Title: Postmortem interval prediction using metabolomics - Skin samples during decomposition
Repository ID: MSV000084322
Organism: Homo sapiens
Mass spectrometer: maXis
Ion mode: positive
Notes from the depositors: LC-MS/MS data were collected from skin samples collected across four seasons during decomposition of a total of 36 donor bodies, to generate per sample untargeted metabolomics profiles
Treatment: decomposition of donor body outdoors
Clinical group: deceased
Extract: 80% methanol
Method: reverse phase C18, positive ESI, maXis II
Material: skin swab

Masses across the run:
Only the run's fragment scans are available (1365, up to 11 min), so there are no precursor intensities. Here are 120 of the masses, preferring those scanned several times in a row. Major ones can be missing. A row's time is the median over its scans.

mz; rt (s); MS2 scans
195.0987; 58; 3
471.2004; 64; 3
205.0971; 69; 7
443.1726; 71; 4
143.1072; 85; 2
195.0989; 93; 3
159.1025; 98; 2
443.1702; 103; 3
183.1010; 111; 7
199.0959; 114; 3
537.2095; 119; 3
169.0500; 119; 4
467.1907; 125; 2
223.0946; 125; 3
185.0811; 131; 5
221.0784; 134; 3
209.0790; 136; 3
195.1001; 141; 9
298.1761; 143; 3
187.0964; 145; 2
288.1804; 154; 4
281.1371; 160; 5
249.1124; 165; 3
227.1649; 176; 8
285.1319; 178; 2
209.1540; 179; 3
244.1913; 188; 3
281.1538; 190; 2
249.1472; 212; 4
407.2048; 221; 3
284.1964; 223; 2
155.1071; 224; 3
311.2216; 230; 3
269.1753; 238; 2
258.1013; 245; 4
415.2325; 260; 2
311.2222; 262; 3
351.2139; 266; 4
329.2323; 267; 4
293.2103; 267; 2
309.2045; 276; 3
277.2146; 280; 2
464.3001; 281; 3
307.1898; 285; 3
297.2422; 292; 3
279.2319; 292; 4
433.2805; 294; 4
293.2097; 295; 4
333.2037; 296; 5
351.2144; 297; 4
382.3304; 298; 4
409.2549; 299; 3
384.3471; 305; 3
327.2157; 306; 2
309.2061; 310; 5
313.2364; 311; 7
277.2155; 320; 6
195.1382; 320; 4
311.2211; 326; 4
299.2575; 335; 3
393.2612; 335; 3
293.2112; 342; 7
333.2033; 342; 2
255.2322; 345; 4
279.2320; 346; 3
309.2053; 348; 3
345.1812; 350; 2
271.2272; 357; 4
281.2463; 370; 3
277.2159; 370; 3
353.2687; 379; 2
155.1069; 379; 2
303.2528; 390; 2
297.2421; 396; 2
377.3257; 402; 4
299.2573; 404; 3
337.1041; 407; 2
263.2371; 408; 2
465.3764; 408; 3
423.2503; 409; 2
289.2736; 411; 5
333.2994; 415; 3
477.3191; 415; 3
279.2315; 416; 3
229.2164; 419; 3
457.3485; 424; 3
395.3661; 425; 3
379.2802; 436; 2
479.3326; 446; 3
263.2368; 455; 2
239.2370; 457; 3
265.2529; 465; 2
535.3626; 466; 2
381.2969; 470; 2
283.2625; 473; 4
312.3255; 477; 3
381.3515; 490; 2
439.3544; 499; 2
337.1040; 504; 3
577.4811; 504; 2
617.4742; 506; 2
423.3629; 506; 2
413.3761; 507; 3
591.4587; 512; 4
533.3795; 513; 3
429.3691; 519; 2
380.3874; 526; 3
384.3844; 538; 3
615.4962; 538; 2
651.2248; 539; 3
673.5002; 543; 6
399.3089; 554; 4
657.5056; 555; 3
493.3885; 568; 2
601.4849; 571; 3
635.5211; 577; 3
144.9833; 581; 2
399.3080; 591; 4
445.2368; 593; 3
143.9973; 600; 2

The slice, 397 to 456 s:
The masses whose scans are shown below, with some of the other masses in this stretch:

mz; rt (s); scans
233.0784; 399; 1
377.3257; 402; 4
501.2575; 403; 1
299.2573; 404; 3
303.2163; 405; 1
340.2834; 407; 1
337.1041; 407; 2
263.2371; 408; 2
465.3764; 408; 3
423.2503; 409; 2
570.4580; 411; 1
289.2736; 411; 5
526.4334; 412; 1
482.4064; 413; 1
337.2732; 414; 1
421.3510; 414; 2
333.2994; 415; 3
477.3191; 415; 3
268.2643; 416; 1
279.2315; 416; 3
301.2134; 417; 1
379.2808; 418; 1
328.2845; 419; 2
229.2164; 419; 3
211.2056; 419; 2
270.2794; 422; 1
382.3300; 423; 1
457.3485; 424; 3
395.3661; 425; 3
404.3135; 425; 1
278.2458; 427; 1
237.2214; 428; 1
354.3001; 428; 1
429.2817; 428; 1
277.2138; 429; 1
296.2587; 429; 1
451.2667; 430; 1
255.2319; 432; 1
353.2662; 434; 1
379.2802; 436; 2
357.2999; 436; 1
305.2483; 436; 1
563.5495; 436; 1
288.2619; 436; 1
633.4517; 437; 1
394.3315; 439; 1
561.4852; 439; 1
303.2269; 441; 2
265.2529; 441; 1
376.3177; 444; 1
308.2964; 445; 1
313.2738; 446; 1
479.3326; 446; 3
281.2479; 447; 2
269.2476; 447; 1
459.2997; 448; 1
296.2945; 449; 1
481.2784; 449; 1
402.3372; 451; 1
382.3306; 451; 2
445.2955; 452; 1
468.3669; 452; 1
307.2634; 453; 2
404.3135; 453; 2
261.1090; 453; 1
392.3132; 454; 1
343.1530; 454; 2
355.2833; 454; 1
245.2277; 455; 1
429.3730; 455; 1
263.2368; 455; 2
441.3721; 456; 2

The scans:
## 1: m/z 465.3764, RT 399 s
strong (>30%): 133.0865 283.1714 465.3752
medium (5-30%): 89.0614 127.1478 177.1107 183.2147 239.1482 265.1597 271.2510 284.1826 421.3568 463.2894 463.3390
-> Best ion formula, uncertain: C25H53O7+.
Ranked candidates for C25H52O7 [M+H]+: CCCCCCCCCCCCCOCCOCCOCCOCCOCCOCCO, p=0.29 | CCCCCCCCC(CCCC)OCCOCCOCCOCCOCCOCCO, p=0.05 | CCCCCCCC(CCCCC)OCCOCCOCCOCCOCCOCCO, p=0.05 | CC(C)CCCCCCCCCCOCCOCCOCCOCCOCCOCCO, p=0.04 | CCCCCCCOCCOCCOCCOCCOCCOCCOCCCCCC, p=0.03 | something else, p=0.54
Peaks: 127.1478: C9H19+ | 239.1482: C10H23O6+ | 421.3568: C23H49O6+ loss of C2H4O | 465.3752: precursor

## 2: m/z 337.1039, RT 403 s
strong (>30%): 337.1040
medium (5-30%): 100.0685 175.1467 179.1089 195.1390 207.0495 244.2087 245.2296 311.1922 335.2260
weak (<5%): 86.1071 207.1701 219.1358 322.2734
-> Composition C18H18NaO5+; not identified further. This ion alone may not settle the call.

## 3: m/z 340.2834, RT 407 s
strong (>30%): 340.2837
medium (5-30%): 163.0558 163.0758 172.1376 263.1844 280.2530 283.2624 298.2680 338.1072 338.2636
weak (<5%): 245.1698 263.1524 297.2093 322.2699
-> Best ion formula, uncertain: C20H38NO3+.

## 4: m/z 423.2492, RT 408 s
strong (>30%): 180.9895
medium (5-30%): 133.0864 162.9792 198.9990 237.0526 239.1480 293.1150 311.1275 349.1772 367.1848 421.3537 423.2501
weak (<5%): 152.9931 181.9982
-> [M+H]+ of C20H39O7P, probably dibutyl 2-dibutoxyphosphorylbutanedioate, CCCCOC(=O)CC(C(=O)OCCCC)P(=O)(OCCCC)OCCCC.
Ranked candidates for C20H39O7P [M+H]+: dibutyl 2-dibutoxyphosphorylbutanedioate, CCCCOC(=O)CC(C(=O)OCCCC)P(=O)(OCCCC)OCCCC, p=0.76 | something else, p=0.24
Peaks: 133.0864: C6H13O3+ | 162.9792: C4H4O5P+ | 180.9895: C4H6O6P+ | 198.9990: C4H8O7P+ | 237.0526: C8H14O6P+ | 293.1150: C12H22O6P+ | 311.1275: C12H24O7P+ | 349.1772: C16H30O6P+ loss of C4H10O | 367.1848: C16H32O7P+ loss of C4H8 | 423.2501: precursor

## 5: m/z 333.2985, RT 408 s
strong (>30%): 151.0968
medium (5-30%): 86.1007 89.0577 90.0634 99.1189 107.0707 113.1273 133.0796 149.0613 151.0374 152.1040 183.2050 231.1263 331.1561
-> C19H41O4+; most likely C19H40O4 as [M+H]+. No structure assigned.
Ranked candidates for C19H40O4 [M+H]+: 2-[2-(2-tridecoxyethoxy)ethoxy]ethanol, CCCCCCCCCCCCCOCCOCCOCCO, p=0.45 | 2-[2-(2-tridecan-5-yloxyethoxy)ethoxy]ethanol, CCCCCCCCC(CCCC)OCCOCCOCCO, p=0.05 | 2-[2-[2-(11-methyldodecoxy)ethoxy]ethoxy]ethanol, CC(C)CCCCCCCCCCOCCOCCOCCO, p=0.04 | 2-[2-(2-tridecan-6-yloxyethoxy)ethoxy]ethanol, CCCCCCCC(CCCCC)OCCOCCOCCO, p=0.04 | something else, p=0.42
Peaks: 107.0707: C4H11O3+ | 151.0968: C6H15O4+

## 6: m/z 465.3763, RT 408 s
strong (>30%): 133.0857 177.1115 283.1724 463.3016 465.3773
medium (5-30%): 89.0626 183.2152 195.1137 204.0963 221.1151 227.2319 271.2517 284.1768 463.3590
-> Best ion formula, uncertain: C25H53O7+.

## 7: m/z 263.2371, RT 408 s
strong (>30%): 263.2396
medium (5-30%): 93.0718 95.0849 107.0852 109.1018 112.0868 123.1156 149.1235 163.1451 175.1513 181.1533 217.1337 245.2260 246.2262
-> Composition C18H31O+; not identified further.

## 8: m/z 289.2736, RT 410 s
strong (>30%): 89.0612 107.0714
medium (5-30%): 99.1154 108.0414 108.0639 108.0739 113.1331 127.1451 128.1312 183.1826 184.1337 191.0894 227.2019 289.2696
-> C17H37O3+; most likely C17H36O3 as [M+H]+. No structure assigned. This scan alone may not settle the call.
Ranked candidates for C17H36O3 [M+H]+: 2-(2-tridecoxyethoxy)ethanol, CCCCCCCCCCCCCOCCOCCO, p=0.10 | something else, p=0.90
Peaks: 99.1154: C7H15+ | 107.0714: C4H11O3+ | 113.1331: C8H17+ | 227.2019: C14H27O2+

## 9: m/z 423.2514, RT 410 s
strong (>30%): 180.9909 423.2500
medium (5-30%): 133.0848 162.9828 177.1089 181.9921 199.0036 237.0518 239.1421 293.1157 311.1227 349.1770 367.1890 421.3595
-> [M+H]+ of C20H39O7P, probably dibutyl 2-dibutoxyphosphorylbutanedioate, CCCCOC(=O)CC(C(=O)OCCCC)P(=O)(OCCCC)OCCCC.
Ranked candidates for C20H39O7P [M+H]+: dibutyl 2-dibutoxyphosphorylbutanedioate, CCCCOC(=O)CC(C(=O)OCCCC)P(=O)(OCCCC)OCCCC, p=0.73 | something else, p=0.27
Peaks: 133.0848: C6H13O3+ | 180.9909: C4H6O6P+ | 237.0518: C8H14O6P+ | 239.1421: C10H24O4P+ | 293.1157: C12H22O6P+ | 311.1227: C12H24O7P+ | 349.1770: C16H30O6P+ loss of C4H10O | 367.1890: C16H32O7P+ loss of C4H8 | 423.2500: precursor

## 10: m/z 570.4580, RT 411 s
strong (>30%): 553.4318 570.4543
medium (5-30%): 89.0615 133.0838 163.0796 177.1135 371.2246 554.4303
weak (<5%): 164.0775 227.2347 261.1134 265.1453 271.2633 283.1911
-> Composition C29H64NO9+; not identified further. Likely class: Organooxygen compounds. This scan alone may not settle the call.
Peaks: 89.0615: C4H9O2+ | 177.1135: C8H17O4+ | 227.2347: C15H31O+ | 265.1453: C15H21O4+ | 271.2633: C17H35O2+ | 283.1911: C16H27O4+ | 371.2246: C16H35O9+ | 553.4318: C29H61O9+ loss of NH3 | 554.4303: C28H60NO9+ loss of CH4 | 570.4543: precursor

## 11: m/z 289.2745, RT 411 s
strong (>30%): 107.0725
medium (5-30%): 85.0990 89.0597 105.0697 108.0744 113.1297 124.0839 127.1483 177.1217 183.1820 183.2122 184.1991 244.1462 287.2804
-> Composition C17H37O3+; not identified further. This scan alone may not settle the call. Some main peaks are unassigned, so the spectrum may be mixed.

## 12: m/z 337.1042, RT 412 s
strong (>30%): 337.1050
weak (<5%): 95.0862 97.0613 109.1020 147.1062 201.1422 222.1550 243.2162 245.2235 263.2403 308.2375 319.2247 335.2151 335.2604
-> Best ion formula, uncertain: C18H18NaO5+. This ion alone may not settle the call.

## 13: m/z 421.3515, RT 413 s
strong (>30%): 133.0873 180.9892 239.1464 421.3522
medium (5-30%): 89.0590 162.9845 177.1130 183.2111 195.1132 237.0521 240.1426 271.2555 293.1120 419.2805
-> C23H49O6+; most likely C23H48O6 as [M+H]+. No structure assigned. This scan alone may not settle the call.
Ranked candidates for C23H48O6 [M+H]+: 2-[2-[2-[2-(2-tridecoxyethoxy)ethoxy]ethoxy]ethoxy]ethanol, CCCCCCCCCCCCCOCCOCCOCCOCCOCCO, p=0.26 | CCCCCCCCOCCOCCOCCOCCOCCOCCCCC, p=0.07 | CCCCCCCOCCOCCOCCOCCOCCOCCCCCC, p=0.06 | CCCCCCCC(CCCCC)OCCOCCOCCOCCOCCO, p=0.03 | CCCCCCCCC(CCCC)OCCOCCOCCOCCOCCO, p=0.03 | something else, p=0.55
Peaks: 183.2111: C13H27+ | 239.1464: C10H23O6+ | 421.3522: precursor

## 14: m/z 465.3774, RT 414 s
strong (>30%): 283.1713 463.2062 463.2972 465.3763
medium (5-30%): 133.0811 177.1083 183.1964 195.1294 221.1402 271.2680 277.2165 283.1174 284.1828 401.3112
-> Best ion formula, uncertain: C25H53O7+. This scan alone may not settle the call. Some main peaks are unassigned, so the spectrum may be mixed.

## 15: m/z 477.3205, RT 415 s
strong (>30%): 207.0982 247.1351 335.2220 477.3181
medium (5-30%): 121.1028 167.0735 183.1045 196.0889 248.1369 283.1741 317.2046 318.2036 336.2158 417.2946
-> By mass alone: 121.1028 C9H13+.

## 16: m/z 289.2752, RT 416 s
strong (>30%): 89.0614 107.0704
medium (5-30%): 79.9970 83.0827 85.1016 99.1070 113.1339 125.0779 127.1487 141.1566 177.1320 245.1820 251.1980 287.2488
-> C17H37O3+; most likely C17H36O3 as [M+H]+. No structure assigned. This scan alone may not settle the call.
Ranked candidates for C17H36O3 [M+H]+: 2-(2-tridecoxyethoxy)ethanol, CCCCCCCCCCCCCOCCOCCO, p=0.10 | something else, p=0.90
Peaks: 85.1016: C6H13+ | 107.0704: C4H11O3+ | 113.1339: C8H17+ | 127.1487: C9H19+

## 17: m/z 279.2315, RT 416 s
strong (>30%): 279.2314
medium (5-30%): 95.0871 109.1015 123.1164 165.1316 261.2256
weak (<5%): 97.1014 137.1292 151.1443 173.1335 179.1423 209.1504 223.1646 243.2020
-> Composition C18H31O2+; not identified further. This scan alone may not settle the call.
Peaks: 95.0871: C7H11+ | 97.1014: C7H13+ | 109.1015: C8H13+ | 123.1164: C9H15+ | 179.1423: C12H19O+ | 279.2314: precursor

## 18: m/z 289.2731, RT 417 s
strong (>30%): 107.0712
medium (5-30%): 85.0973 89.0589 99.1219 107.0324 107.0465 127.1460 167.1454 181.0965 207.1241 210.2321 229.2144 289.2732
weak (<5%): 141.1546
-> C17H37O3+; most likely C17H36O3 as [M+H]+. No structure assigned. This scan alone may not settle the call.
Ranked candidates for C17H36O3 [M+H]+: 2-(2-tridecoxyethoxy)ethanol, CCCCCCCCCCCCCOCCOCCO, p=0.10 | something else, p=0.90
Peaks: 107.0712: C4H11O3+ | 229.2144: C14H29O2+ loss of C3H8O | 289.2732: precursor

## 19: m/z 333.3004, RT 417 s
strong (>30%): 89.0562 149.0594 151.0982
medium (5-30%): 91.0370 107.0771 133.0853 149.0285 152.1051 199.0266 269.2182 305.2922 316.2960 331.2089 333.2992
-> Best ion formula, uncertain: C19H41O4+. This scan alone may not settle the call.

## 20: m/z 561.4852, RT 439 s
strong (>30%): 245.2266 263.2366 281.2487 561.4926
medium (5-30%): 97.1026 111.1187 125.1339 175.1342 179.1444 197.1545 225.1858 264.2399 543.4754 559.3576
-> Composition C36H65O4+; not identified further. Likely class: Fatty Acyls.
Peaks: 97.1026: C7H13+ | 111.1187: C8H15+ | 125.1339: C9H17+ | 175.1342: C9H19O3+ | 179.1444: C12H19O+ | 197.1545: C12H21O2+ | 225.1858: C14H25O2+ | 245.2266: C18H29+ | 263.2366: C18H31O+ | 281.2487: C18H33O2+ | 543.4754: C36H63O3+ loss of H2O | 561.4926: precursor

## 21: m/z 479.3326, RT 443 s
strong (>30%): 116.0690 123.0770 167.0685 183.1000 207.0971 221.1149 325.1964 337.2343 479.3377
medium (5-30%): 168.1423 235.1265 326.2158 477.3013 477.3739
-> C26H48NaO6+; most likely C26H48O6 as [M+Na]+. No structure assigned. This scan alone may not settle the call.
Peaks: 123.0770: C6H12NaO+ | 167.0685: C7H12NaO3+ | 207.0971: C10H16NaO3+ | 325.1964: C16H30NaO5+ | 479.3377: precursor

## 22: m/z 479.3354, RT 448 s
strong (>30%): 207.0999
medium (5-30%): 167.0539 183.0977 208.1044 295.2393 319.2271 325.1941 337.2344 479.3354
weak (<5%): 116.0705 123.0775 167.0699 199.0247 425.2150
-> C26H48NaO6+; most likely C26H48O6 as [M+Na]+. No structure assigned.
Peaks: 123.0775: C6H12NaO+ | 167.0539: C5H11O6+ | 167.0699: C9H11O3+ | 183.0977: C8H16NaO3+ | 319.2271: C18H32NaO3+ | 479.3354: precursor

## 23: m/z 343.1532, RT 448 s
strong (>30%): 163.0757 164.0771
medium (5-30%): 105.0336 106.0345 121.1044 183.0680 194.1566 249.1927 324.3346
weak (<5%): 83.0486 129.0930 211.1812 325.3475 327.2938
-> Tentatively Di(propylene glycol) dibenzoate, CC(COCC(C)OC(=O)c1ccccc1)OC(=O)c1ccccc1 (C20H22O5, [M+H]+). This scan alone may not settle the call.
Ranked candidates for C20H22O5 [M+H]+: Di(propylene glycol) dibenzoate, CC(COCC(C)OC(=O)c1ccccc1)OC(=O)c1ccccc1, p=0.59 | 3-(3-benzoyloxypropoxy)propyl benzoate, O=C(OCCCOCCCOC(=O)c1ccccc1)c1ccccc1, p=0.07 | 2-(2-benzoyloxypropoxy)propyl benzoate, CC(COC(=O)c1ccccc1)OCC(C)OC(=O)c1ccccc1, p=0.06 | something else, p=0.28
Peaks: 83.0486: C5H7O+ | 105.0336: C7H5O+ | 163.0757: C10H11O2+

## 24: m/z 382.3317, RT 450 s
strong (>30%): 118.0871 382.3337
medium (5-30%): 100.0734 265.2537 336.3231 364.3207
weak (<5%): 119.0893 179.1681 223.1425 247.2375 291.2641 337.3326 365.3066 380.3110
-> A weak lead: FA 18:1 amide of valine, C23H43NO3, [M+H]+. This scan alone may not settle the call.
Peaks: 118.0871: C5H12NO2+ | 265.2537: C18H33O+ | 336.3231: C22H42NO+ loss of CH2O2 | 364.3207: C23H42NO2+ loss of H2O | 382.3337: precursor

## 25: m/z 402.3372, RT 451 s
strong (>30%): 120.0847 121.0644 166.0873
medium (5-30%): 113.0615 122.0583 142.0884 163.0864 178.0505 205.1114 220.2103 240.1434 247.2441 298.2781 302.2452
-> Composition C26H44NO2+; not identified further. This scan alone may not settle the call.

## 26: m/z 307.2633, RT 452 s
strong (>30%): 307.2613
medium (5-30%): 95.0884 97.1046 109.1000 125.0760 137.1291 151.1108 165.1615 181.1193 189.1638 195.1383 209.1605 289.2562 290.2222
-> Best ion formula, uncertain: C20H35O2+.

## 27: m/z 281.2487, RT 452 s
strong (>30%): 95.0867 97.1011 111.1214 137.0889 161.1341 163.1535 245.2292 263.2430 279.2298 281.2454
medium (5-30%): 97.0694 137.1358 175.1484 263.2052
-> Best ion formula, uncertain: C18H33O2+. Some main peaks are unassigned, so the spectrum may be mixed.

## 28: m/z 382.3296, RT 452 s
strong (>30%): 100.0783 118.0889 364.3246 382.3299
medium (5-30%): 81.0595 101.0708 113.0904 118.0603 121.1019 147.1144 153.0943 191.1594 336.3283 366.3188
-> C23H44NO3+; most likely C23H43NO3 as [M+H]+. No structure assigned. Some main peaks are unassigned, so the spectrum may be mixed.

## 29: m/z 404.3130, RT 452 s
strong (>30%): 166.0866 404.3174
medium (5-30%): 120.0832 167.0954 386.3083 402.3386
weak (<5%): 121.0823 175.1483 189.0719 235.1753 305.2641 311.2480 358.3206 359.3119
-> Elutes with scan 24, and the two masses fit one molecule, C23H43NO3, as [M+H]+ there and [M+Na]+ here. Going by this scan only: Tentatively Phe-C16:0, CCCCCCCCCCCCCCCC(=O)NC(Cc1ccccc1)C(=O)O or a related isomer (C25H41NO3, [M+H]+). Likely class: Carboxylic acids and derivatives.
Peaks: 166.0866: C9H12NO2+ | 386.3083: C25H40NO2+ loss of H2O | 404.3174: precursor

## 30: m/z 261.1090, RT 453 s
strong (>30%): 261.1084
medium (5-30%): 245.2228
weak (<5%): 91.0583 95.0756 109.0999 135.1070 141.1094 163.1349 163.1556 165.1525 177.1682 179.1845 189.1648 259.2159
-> Composition C13H18NaO4+; not identified further. This ion alone may not settle the call.

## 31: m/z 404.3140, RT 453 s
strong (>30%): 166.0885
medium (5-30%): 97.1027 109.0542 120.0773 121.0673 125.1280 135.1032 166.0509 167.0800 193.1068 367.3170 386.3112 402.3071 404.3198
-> Appears at about the same time as scan 24, and the two masses fit one molecule, C23H43NO3, as [M+H]+ there and [M+Na]+ here. Going by this scan only: Best ion formula, uncertain: C25H42NO3+. Some main peaks are unassigned, so the spectrum may be mixed.

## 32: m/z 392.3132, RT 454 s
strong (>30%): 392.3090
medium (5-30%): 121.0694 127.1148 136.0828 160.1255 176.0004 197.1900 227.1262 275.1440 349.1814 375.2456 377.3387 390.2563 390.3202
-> Composition C22H43NNaO3+; not identified further. This ion alone may not settle the call.

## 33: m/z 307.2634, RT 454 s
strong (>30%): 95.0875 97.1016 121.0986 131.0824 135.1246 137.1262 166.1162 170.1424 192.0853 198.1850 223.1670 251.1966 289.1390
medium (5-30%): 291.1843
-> Composition C20H35O2+; not identified further. This scan alone may not settle the call. Some main peaks are unassigned, so the spectrum may be mixed.

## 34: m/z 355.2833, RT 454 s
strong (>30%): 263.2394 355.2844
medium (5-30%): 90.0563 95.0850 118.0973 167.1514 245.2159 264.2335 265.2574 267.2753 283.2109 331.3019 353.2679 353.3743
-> Best ion formula, uncertain: C21H39O4+.

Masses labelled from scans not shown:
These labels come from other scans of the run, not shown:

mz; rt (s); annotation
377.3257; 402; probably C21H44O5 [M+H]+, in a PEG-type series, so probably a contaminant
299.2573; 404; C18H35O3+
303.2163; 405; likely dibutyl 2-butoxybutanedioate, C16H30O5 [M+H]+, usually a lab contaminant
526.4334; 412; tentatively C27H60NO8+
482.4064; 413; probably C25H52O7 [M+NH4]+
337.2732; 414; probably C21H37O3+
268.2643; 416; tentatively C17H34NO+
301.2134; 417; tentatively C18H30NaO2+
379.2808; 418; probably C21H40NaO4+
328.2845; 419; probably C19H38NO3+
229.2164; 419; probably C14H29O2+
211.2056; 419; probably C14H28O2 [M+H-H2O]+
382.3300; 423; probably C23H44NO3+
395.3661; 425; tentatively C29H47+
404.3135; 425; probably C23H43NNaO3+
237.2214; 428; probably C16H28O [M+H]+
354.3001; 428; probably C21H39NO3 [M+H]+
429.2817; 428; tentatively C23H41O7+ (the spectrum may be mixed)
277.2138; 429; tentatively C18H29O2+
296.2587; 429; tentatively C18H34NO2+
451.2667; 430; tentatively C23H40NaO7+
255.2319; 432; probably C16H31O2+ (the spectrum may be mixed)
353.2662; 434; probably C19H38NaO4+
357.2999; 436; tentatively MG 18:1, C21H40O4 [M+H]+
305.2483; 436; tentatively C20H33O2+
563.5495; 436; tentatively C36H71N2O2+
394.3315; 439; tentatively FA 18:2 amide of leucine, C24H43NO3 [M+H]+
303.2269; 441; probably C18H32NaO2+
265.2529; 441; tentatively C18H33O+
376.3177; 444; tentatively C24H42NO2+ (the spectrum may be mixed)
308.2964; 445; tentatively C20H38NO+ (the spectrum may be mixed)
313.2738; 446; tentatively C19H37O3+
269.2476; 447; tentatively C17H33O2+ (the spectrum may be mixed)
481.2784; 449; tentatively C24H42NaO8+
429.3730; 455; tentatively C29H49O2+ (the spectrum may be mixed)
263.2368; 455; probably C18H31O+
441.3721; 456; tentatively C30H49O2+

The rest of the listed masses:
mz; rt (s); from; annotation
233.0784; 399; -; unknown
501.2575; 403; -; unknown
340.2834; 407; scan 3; tentatively C20H38NO3+
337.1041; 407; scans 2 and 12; probably C18H18NaO5+
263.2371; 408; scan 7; probably C18H31O+
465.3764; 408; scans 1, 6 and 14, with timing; probably [M+H]+ of the molecule that gives 482.4064 (C25H52O7)
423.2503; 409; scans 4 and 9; likely dibutyl 2-dibutoxyphosphorylbutanedioate, C20H39O7P [M+H]+, usually a lab contaminant
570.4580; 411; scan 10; probably C29H64NO9+
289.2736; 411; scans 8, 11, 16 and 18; probably C17H36O3 [M+H]+, in a PEG-type series, so probably a contaminant
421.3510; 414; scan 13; probably C23H48O6 [M+H]+, in a PEG-type series, so probably a contaminant
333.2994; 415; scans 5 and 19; probably C19H40O4 [M+H]+, in a PEG-type series, so probably a contaminant
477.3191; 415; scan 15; unknown
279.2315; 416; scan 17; probably C18H31O2+
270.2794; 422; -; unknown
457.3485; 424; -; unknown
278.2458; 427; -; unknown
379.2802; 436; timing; probably [M+Na]+ of the molecule that gives 357.2999 (tentatively MG 18:1)
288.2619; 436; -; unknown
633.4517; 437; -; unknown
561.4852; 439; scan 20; C36H65O4+
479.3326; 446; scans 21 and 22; probably C26H48O6 [M+Na]+
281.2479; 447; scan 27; tentatively C18H33O2+ (the spectrum may be mixed)
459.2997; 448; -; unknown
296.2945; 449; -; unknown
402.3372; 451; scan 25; probably C26H44NO2+
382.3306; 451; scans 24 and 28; tentatively FA 18:1 amide of valine, C23H43NO3 [M+H]+
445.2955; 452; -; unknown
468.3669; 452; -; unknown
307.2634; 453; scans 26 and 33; tentatively C20H35O2+
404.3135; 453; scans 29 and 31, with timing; tentatively Phe-C16:0 or an isomer, C25H41NO3 [M+H]+, though it may just be [M+Na]+ of the molecule that gives 382.3306 (tentatively FA 18:1 amide of valine)
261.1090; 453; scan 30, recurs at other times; probably C13H18NaO4+ (perhaps background, or a peak's tail)
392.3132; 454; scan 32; probably C22H43NNaO3+
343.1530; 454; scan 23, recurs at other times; tentatively Di(propylene glycol) dibenzoate, C20H22O5 [M+H]+, usually a lab contaminant (perhaps background, or a peak's tail)
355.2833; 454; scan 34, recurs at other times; tentatively C21H39O4+ (perhaps background, or a peak's tail)
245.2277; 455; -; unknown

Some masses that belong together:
- At 413 s, 2 masses probably come from one molecule, C25H52O7: 482.4064 [M+NH4]+ and 465.3764 [M+H]+.
- At 436 s, 2 masses probably come from one molecule, tentatively MG 18:1 (C21H40O4): 357.2999 [M+H]+ and 379.2802 [M+Na]+.